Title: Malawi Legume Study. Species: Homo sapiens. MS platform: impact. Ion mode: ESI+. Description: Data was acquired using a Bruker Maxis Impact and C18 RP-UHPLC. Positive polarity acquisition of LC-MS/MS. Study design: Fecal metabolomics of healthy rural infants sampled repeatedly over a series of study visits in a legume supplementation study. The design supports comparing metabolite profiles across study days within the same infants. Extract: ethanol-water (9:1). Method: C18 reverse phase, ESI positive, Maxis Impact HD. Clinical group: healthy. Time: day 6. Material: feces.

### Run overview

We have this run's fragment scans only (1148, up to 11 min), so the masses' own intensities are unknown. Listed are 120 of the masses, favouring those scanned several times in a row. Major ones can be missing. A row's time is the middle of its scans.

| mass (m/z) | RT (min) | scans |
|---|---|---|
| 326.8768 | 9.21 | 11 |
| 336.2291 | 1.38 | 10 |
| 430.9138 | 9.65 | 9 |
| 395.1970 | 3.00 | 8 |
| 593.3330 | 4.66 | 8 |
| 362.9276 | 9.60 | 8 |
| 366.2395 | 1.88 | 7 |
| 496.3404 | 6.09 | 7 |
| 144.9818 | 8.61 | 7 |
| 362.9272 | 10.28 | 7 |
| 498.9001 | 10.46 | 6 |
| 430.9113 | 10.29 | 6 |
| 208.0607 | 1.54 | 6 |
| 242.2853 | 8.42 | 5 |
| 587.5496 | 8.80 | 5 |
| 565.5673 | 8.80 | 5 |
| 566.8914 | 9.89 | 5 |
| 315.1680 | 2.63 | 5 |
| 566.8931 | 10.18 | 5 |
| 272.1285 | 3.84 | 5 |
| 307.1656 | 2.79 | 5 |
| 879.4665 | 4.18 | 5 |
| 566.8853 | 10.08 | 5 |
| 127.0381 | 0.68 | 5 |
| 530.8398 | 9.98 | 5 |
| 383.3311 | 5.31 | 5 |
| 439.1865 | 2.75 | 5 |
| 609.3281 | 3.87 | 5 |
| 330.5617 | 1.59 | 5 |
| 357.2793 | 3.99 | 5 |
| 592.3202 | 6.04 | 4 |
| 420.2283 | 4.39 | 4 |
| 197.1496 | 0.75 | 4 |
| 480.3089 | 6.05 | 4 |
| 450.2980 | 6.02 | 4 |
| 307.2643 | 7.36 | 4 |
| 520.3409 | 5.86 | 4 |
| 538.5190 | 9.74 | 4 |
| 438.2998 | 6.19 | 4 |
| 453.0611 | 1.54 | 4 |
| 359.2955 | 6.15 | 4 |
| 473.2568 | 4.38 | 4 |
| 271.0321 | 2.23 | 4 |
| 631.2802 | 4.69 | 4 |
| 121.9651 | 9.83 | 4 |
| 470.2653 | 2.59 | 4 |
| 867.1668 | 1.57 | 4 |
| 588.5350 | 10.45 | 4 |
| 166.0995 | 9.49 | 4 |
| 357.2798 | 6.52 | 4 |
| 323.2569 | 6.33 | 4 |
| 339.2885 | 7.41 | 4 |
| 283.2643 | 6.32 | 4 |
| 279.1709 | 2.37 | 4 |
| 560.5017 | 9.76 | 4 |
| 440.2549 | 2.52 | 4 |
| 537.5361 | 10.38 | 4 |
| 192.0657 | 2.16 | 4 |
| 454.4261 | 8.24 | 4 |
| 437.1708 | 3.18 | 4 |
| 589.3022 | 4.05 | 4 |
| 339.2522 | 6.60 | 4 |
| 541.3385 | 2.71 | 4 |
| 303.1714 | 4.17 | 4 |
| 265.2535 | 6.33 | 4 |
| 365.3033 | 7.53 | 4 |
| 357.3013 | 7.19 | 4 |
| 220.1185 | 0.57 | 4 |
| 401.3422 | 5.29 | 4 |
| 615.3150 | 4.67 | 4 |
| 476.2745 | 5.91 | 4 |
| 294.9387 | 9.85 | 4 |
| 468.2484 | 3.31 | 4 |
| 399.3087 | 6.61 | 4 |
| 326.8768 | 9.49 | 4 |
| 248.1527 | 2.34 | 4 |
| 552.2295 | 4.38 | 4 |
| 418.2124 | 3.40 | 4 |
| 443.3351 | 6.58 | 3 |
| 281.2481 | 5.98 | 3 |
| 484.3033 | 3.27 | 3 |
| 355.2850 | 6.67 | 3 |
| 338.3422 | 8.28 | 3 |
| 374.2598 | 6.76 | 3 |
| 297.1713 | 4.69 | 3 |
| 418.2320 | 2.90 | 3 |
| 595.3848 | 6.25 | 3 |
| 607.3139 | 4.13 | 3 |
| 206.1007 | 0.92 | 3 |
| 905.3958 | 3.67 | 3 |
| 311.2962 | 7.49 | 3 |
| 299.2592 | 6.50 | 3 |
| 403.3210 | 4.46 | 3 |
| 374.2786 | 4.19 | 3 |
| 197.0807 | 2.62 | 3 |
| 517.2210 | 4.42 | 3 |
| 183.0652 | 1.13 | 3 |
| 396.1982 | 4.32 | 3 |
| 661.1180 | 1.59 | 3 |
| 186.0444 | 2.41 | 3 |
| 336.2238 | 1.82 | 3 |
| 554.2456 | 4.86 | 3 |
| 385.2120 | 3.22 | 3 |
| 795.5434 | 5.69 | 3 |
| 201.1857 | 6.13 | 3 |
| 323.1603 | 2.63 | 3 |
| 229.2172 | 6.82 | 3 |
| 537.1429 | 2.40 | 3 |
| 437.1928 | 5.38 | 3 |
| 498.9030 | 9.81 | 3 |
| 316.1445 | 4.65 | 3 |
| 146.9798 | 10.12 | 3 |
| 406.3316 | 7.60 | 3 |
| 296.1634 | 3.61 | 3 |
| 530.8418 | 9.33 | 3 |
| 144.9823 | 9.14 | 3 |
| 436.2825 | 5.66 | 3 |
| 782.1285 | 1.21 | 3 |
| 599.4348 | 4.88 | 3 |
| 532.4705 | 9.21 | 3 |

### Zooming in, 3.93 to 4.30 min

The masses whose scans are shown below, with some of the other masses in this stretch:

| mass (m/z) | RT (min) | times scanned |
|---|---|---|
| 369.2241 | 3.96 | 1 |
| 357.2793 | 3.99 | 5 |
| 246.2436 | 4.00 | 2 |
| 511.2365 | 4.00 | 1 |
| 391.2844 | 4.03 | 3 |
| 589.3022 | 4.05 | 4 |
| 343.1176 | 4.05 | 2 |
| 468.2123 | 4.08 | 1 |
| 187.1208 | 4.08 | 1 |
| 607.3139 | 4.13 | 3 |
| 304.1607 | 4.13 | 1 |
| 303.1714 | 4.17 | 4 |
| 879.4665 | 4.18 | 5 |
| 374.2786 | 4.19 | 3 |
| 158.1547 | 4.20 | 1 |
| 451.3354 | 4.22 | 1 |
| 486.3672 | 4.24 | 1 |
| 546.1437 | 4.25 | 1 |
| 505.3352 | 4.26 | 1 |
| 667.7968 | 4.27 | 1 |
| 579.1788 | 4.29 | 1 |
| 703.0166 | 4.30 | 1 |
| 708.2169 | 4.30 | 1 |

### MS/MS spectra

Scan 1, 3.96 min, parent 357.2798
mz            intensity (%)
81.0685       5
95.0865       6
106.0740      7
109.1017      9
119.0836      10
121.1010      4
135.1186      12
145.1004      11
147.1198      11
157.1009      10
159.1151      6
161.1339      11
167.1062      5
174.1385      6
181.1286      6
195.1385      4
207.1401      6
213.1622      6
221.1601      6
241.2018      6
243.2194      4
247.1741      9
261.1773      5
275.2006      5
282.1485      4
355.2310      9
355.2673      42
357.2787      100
Tentative composition C24H37O2+.

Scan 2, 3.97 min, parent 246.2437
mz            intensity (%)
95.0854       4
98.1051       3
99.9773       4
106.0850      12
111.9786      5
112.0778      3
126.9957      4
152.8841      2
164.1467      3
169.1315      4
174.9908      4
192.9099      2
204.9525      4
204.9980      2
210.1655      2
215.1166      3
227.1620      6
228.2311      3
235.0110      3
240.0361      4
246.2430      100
Tentative composition C14H32NO2+.

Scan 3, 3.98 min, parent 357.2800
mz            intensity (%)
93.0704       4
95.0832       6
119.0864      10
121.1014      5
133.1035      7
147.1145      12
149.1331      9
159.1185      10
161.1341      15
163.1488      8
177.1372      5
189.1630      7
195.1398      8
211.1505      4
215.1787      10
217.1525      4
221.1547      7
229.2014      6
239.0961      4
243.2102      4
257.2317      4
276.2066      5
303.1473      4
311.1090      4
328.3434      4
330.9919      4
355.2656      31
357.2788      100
Tentative composition C24H37O2+.

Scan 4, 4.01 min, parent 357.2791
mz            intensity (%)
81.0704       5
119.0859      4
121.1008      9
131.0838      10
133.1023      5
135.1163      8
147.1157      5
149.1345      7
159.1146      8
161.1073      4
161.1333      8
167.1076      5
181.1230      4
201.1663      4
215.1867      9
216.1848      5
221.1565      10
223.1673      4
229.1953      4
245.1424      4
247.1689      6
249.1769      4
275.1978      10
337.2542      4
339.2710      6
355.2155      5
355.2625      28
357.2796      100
Ion formula C24H37O2+; adduct and structure open.

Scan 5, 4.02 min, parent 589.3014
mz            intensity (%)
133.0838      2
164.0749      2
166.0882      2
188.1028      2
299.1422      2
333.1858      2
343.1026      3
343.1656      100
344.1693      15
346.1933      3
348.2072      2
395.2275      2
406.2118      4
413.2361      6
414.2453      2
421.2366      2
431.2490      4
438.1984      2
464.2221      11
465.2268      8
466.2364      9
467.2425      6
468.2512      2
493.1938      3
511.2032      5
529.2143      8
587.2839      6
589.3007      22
[M+H]+ of C33H40N4O6; best candidate, uncertain: C=CC1=C(C)C(CC2=NC(=Cc3[nH]c(CC4NC(=O)C(C)=C4CC)c(C)c3CCC(=O)O)C(CCC(=O)O)=C2C)NC1=O. Estimated probability 0.55. Likely class: Tetrapyrroles and derivatives.
Structure candidates for C33H40N4O6 [M+H]+, most likely first: C=CC1=C(C)C(CC2=NC(=Cc3[nH]c(CC4NC(=O)C(C)=C4CC)c(C)c3CCC(=O)O)C(CCC(=O)O)=C2C)NC1=O (0.55); other (0.45)
Peak assignments: 589.3007 C33H41N4O6+ precursor; 465.2268 C28H33O6+; 464.2221 C31H30NO3+; 413.2361 C26H29N4O+; 406.2118 C24H28N3O3+; 343.1656 C19H23N2O4+

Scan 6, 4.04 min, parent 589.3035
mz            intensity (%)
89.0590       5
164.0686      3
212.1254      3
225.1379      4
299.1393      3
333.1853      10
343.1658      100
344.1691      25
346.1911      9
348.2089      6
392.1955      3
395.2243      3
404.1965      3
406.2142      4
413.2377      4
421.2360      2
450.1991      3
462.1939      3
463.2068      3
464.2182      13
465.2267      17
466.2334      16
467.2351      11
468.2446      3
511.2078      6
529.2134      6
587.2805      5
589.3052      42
[M+H]+ of C33H40N4O6; best candidate, uncertain: C=CC1=C(C)C(CC2=NC(=Cc3[nH]c(CC4NC(=O)C(C)=C4CC)c(C)c3CCC(=O)O)C(CCC(=O)O)=C2C)NC1=O. Estimated probability 0.55.
Structure candidates for C33H40N4O6 [M+H]+, most likely first: C=CC1=C(C)C(CC2=NC(=Cc3[nH]c(CC4NC(=O)C(C)=C4CC)c(C)c3CCC(=O)O)C(CCC(=O)O)=C2C)NC1=O (0.55); other (0.45)
Peak assignments: 589.3052 C33H41N4O6+ precursor; 467.2351 C30H31N2O3+; 466.2334 C26H32N3O5+; 465.2267 C28H33O6+; 464.2182 C26H30N3O5+; 413.2377 C19H33N4O6+; 348.2089 C22H26N3O+; 346.1911 C22H24N3O+; 343.1658 C19H23N2O4+; 333.1853 C23H25O2+

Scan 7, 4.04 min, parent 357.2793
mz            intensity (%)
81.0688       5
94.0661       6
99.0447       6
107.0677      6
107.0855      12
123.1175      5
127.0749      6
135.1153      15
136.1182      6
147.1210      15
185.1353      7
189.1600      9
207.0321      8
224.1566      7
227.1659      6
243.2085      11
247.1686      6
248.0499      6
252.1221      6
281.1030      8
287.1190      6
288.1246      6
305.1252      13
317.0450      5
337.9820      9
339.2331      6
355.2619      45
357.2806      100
Tentative composition C24H37O2+.

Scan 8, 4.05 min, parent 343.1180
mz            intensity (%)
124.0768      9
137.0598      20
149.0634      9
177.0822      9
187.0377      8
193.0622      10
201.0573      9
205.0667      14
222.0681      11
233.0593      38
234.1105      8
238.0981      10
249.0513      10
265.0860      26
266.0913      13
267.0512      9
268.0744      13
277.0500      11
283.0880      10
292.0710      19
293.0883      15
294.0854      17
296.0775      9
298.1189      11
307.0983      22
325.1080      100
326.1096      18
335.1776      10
[M+H]+ of C19H18O6; probably Decarboxylated 8,5'-diferulic acid, COc1cc(C=Cc2cc(C=CC(=O)O)cc(OC)c2O)ccc1O or a near isomer. Estimated probability 0.79.
Structure candidates for C19H18O6 [M+H]+, most likely first: Decarboxylated 8,5'-diferulic acid, COc1cc(C=Cc2cc(C=CC(=O)O)cc(OC)c2O)ccc1O (0.39); COc1cc(C=Cc2cc(O)c(OC)cc2C=CC(=O)O)ccc1O (0.24); COc1cc(O)c(C=CC(=O)O)c(C=Cc2ccc(OC)c(O)c2)c1 (0.05); COc1cc(C=CC(=O)O)cc(C=Cc2c(O)cccc2OC)c1O (0.05); other (0.27)
Peak assignments: 325.1080 C19H17O5+ (H2O lost); 307.0983 C19H15O4+ (2 H2O lost); 277.0500 C17H9O4+; 265.0860 C17H13O3+ (C2H6O3 lost); 233.0593 C16H9O2+; 187.0377 C11H7O3+; 137.0598 C8H9O2+

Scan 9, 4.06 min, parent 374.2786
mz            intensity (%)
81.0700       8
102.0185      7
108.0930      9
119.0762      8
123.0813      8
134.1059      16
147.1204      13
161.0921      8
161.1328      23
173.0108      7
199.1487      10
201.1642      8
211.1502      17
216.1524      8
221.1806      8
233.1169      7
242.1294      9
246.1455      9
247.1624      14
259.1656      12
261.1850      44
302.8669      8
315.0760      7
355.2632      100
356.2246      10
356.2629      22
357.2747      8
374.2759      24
Low-mass fragments fit 161.1328 C12H17+, 123.0813 C8H11O+, 102.0185 C3H4NO3+, 81.0700 C6H9+.

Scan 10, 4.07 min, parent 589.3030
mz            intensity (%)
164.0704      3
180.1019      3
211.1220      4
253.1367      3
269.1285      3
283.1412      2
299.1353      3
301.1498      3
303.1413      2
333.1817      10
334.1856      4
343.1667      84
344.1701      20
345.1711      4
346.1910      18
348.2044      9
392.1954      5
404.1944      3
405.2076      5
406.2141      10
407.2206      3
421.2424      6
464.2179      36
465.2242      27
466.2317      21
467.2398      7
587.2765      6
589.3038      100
[M+H]+ of C33H40N4O6; best candidate, uncertain: C=CC1=C(C)C(CC2=NC(=Cc3[nH]c(CC4NC(=O)C(C)=C4CC)c(C)c3CCC(=O)O)C(CCC(=O)O)=C2C)NC1=O. Estimated probability 0.52. Likely class: Tetrapyrroles and derivatives.
Structure candidates for C33H40N4O6 [M+H]+, most likely first: C=CC1=C(C)C(CC2=NC(=Cc3[nH]c(CC4NC(=O)C(C)=C4CC)c(C)c3CCC(=O)O)C(CCC(=O)O)=C2C)NC1=O (0.52); other (0.48)
Peak assignments: 589.3038 C33H41N4O6+ precursor; 467.2398 C28H35O6+; 466.2317 C26H32N3O5+; 465.2242 C28H33O6+; 464.2179 C26H30N3O5+; 421.2424 C21H33N4O5+; 405.2076 C26H29O4+; 392.1954 C23H26N3O3+; 346.1910 C22H24N3O+; 333.1817 C18H25N2O4+; 211.1220 C14H15N2+

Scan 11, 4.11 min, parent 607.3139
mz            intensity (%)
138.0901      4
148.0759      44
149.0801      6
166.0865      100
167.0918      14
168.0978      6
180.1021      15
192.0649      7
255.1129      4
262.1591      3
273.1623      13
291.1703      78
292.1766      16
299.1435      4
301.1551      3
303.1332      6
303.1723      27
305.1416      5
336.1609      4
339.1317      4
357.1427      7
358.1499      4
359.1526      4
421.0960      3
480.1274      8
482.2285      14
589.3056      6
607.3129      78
Tentative composition C33H43N4O7+. Estimated probability 0.88. Likely class: Tetrapyrroles and derivatives.
Peak assignments: 607.3129 C33H43N4O7+ precursor; 589.3056 C33H41N4O6+ (H2O lost); 482.2285 C26H32N3O6+; 359.1526 C21H19N4O2+; 303.1332 C16H19N2O4+; 299.1435 C22H19O+; 291.1703 C16H23N2O3+; 273.1623 C21H21+; 192.0649 C10H10NO3+; 180.1021 C10H14NO2+; 166.0865 C9H12NO2+; 148.0759 C9H10NO+

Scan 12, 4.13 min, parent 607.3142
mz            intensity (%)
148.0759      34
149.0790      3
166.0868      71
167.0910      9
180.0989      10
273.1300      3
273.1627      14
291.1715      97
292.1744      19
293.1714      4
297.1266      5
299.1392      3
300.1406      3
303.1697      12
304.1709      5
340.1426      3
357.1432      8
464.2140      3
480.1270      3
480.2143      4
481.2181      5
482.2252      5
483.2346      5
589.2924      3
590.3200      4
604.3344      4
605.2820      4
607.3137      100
Tentative composition C33H43N4O7+. Estimated probability 0.88. Likely class: Tetrapyrroles and derivatives.
Peak assignments: 607.3137 C33H43N4O7+ precursor; 483.2346 C28H35O7+; 482.2252 C26H32N3O6+; 303.1697 C17H23N2O3+; 297.1266 C22H17O+; 291.1715 C16H23N2O3+; 273.1627 C21H21+; 180.0989 C5H14N3O4+; 166.0868 C9H12NO2+; 148.0759 C9H10NO+

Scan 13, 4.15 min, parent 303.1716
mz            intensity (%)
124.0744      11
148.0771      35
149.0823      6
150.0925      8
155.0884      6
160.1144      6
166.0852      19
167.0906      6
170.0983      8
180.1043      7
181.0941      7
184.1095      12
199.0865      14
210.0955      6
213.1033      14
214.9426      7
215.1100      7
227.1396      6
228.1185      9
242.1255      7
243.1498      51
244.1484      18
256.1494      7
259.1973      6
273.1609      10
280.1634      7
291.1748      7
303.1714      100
Tentative composition C17H23N2O3+.

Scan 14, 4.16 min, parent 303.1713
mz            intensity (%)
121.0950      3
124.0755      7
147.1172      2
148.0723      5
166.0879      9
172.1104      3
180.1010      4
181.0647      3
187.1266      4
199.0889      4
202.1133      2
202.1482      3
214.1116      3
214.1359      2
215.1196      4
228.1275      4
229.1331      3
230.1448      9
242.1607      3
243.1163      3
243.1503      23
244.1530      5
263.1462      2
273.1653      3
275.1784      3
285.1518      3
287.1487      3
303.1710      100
Ion formula C17H23N2O3+; adduct and structure open. A better scan would help confirm this.

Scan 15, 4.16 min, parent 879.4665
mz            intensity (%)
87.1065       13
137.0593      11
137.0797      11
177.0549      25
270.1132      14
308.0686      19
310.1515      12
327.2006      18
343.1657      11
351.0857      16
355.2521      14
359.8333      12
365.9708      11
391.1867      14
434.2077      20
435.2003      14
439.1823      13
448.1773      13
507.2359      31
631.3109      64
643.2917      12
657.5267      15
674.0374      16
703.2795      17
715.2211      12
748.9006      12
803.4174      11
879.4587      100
Tentative composition C42H71O19+. A better scan would help confirm this.

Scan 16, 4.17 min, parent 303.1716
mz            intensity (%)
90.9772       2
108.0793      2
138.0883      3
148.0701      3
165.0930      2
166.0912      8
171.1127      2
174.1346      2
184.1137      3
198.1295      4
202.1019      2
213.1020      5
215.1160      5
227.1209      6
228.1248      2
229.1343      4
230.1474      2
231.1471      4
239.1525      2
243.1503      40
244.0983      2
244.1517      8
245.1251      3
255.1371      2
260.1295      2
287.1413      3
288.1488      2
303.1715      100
Tentatively CCC1=C(C)C(=O)NC1=Cc1[nH]c(C)c(CCC(=O)O)c1C or a related isomer (C17H22N2O3, [M+H]+). A better scan would help confirm this. Estimated probability 0.50.
Structure candidates for C17H22N2O3 [M+H]+, most likely first: CCC1=C(C)C(=O)NC1=Cc1[nH]c(C)c(CCC(=O)O)c1C (0.21); CCC1=C(CC)C(=Cc2[nH]cc(CCC(=O)O)c2C)NC1=O (0.08); CCC1=C(C)C(=O)NC1=Cc1cc(C)c(CCCC(=O)O)[nH]1 (0.06); CCC1=C(C)C(=Cc2[nH]cc(CCC(=O)OC)c2C)NC1=O (0.05); CCC1=C(C)C(=O)NC1=Cc1[nH]cc(CCC(=O)OC)c1C (0.03); other (0.57)
Peak assignments: 303.1715 C17H23N2O3+ precursor; 287.1413 C16H19N2O3+ (CH4 lost); 260.1295 C15H18NO3+ (C2H5N lost); 244.0983 C14H14NO3+ (C3H9N lost); 243.1503 C15H19N2O+ (C2H4O2 lost); 229.1343 C14H17N2O+ (C3H6O2 lost); 213.1020 C13H13N2O+ (C4H10O2 lost); 171.1127 C8H15N2O2+

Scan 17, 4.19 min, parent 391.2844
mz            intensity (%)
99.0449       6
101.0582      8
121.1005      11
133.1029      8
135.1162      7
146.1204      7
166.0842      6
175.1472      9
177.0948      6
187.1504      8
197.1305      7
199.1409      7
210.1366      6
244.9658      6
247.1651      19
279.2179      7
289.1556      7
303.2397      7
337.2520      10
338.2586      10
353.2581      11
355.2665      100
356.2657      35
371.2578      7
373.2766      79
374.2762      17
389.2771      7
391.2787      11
Ion formula C24H39O4+; adduct and structure open.

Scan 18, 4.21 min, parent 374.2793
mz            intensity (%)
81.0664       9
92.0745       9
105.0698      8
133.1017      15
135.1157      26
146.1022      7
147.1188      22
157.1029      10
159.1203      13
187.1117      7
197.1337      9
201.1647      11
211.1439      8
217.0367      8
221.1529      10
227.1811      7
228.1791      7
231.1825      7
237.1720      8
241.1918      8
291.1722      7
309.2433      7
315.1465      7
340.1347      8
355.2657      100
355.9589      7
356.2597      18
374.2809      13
Low-mass fragments fit 133.1017 C10H13+, 105.0698 C8H9+.

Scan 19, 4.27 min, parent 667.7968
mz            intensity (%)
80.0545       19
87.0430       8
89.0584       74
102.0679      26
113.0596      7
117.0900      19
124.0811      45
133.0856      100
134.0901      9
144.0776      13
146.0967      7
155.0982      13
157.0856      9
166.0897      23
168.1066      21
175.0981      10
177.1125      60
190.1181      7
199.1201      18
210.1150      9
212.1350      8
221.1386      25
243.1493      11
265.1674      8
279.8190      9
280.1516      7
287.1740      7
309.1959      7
Low-mass fragments fit 146.0967 C10H12N+, 87.0430 C4H7O2+.

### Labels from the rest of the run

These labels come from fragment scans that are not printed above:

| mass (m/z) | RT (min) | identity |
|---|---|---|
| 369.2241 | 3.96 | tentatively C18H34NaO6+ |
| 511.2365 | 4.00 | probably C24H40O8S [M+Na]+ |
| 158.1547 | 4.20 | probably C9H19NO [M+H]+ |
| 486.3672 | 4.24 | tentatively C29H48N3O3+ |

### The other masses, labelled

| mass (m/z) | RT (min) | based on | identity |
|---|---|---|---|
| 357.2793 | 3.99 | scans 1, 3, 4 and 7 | tentatively C24H37O2+ |
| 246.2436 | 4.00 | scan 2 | tentatively C14H32NO2+ |
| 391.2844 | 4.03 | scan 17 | probably C24H39O4+ |
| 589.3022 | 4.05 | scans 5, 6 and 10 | tentatively C=CC1=C(C)C(CC2=NC(=Cc3[nH]c(CC4NC(=O)C(C)=C4CC)c(C)c3CCC(=O)O)C(CCC(=O)O)=C2C)NC1=O, C33H40N4O6 [M+H]+ |
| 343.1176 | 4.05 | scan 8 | likely Decarboxylated 8,5'-diferulic acid or an isomer, C19H18O6 [M+H]+ |
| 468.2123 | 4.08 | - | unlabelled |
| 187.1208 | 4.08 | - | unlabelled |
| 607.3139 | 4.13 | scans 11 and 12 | tentatively C33H43N4O7+ |
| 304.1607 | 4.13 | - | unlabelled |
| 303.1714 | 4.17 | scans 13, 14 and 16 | tentatively CCC1=C(C)C(=O)NC1=Cc1[nH]c(C)c(CCC(=O)O)c1C or an isomer, C17H22N2O3 [M+H]+ |
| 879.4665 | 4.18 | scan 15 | tentatively C42H71O19+ |
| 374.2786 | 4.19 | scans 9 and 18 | unlabelled |
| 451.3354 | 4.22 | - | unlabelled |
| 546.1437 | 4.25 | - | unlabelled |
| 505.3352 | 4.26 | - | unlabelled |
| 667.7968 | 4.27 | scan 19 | unlabelled |
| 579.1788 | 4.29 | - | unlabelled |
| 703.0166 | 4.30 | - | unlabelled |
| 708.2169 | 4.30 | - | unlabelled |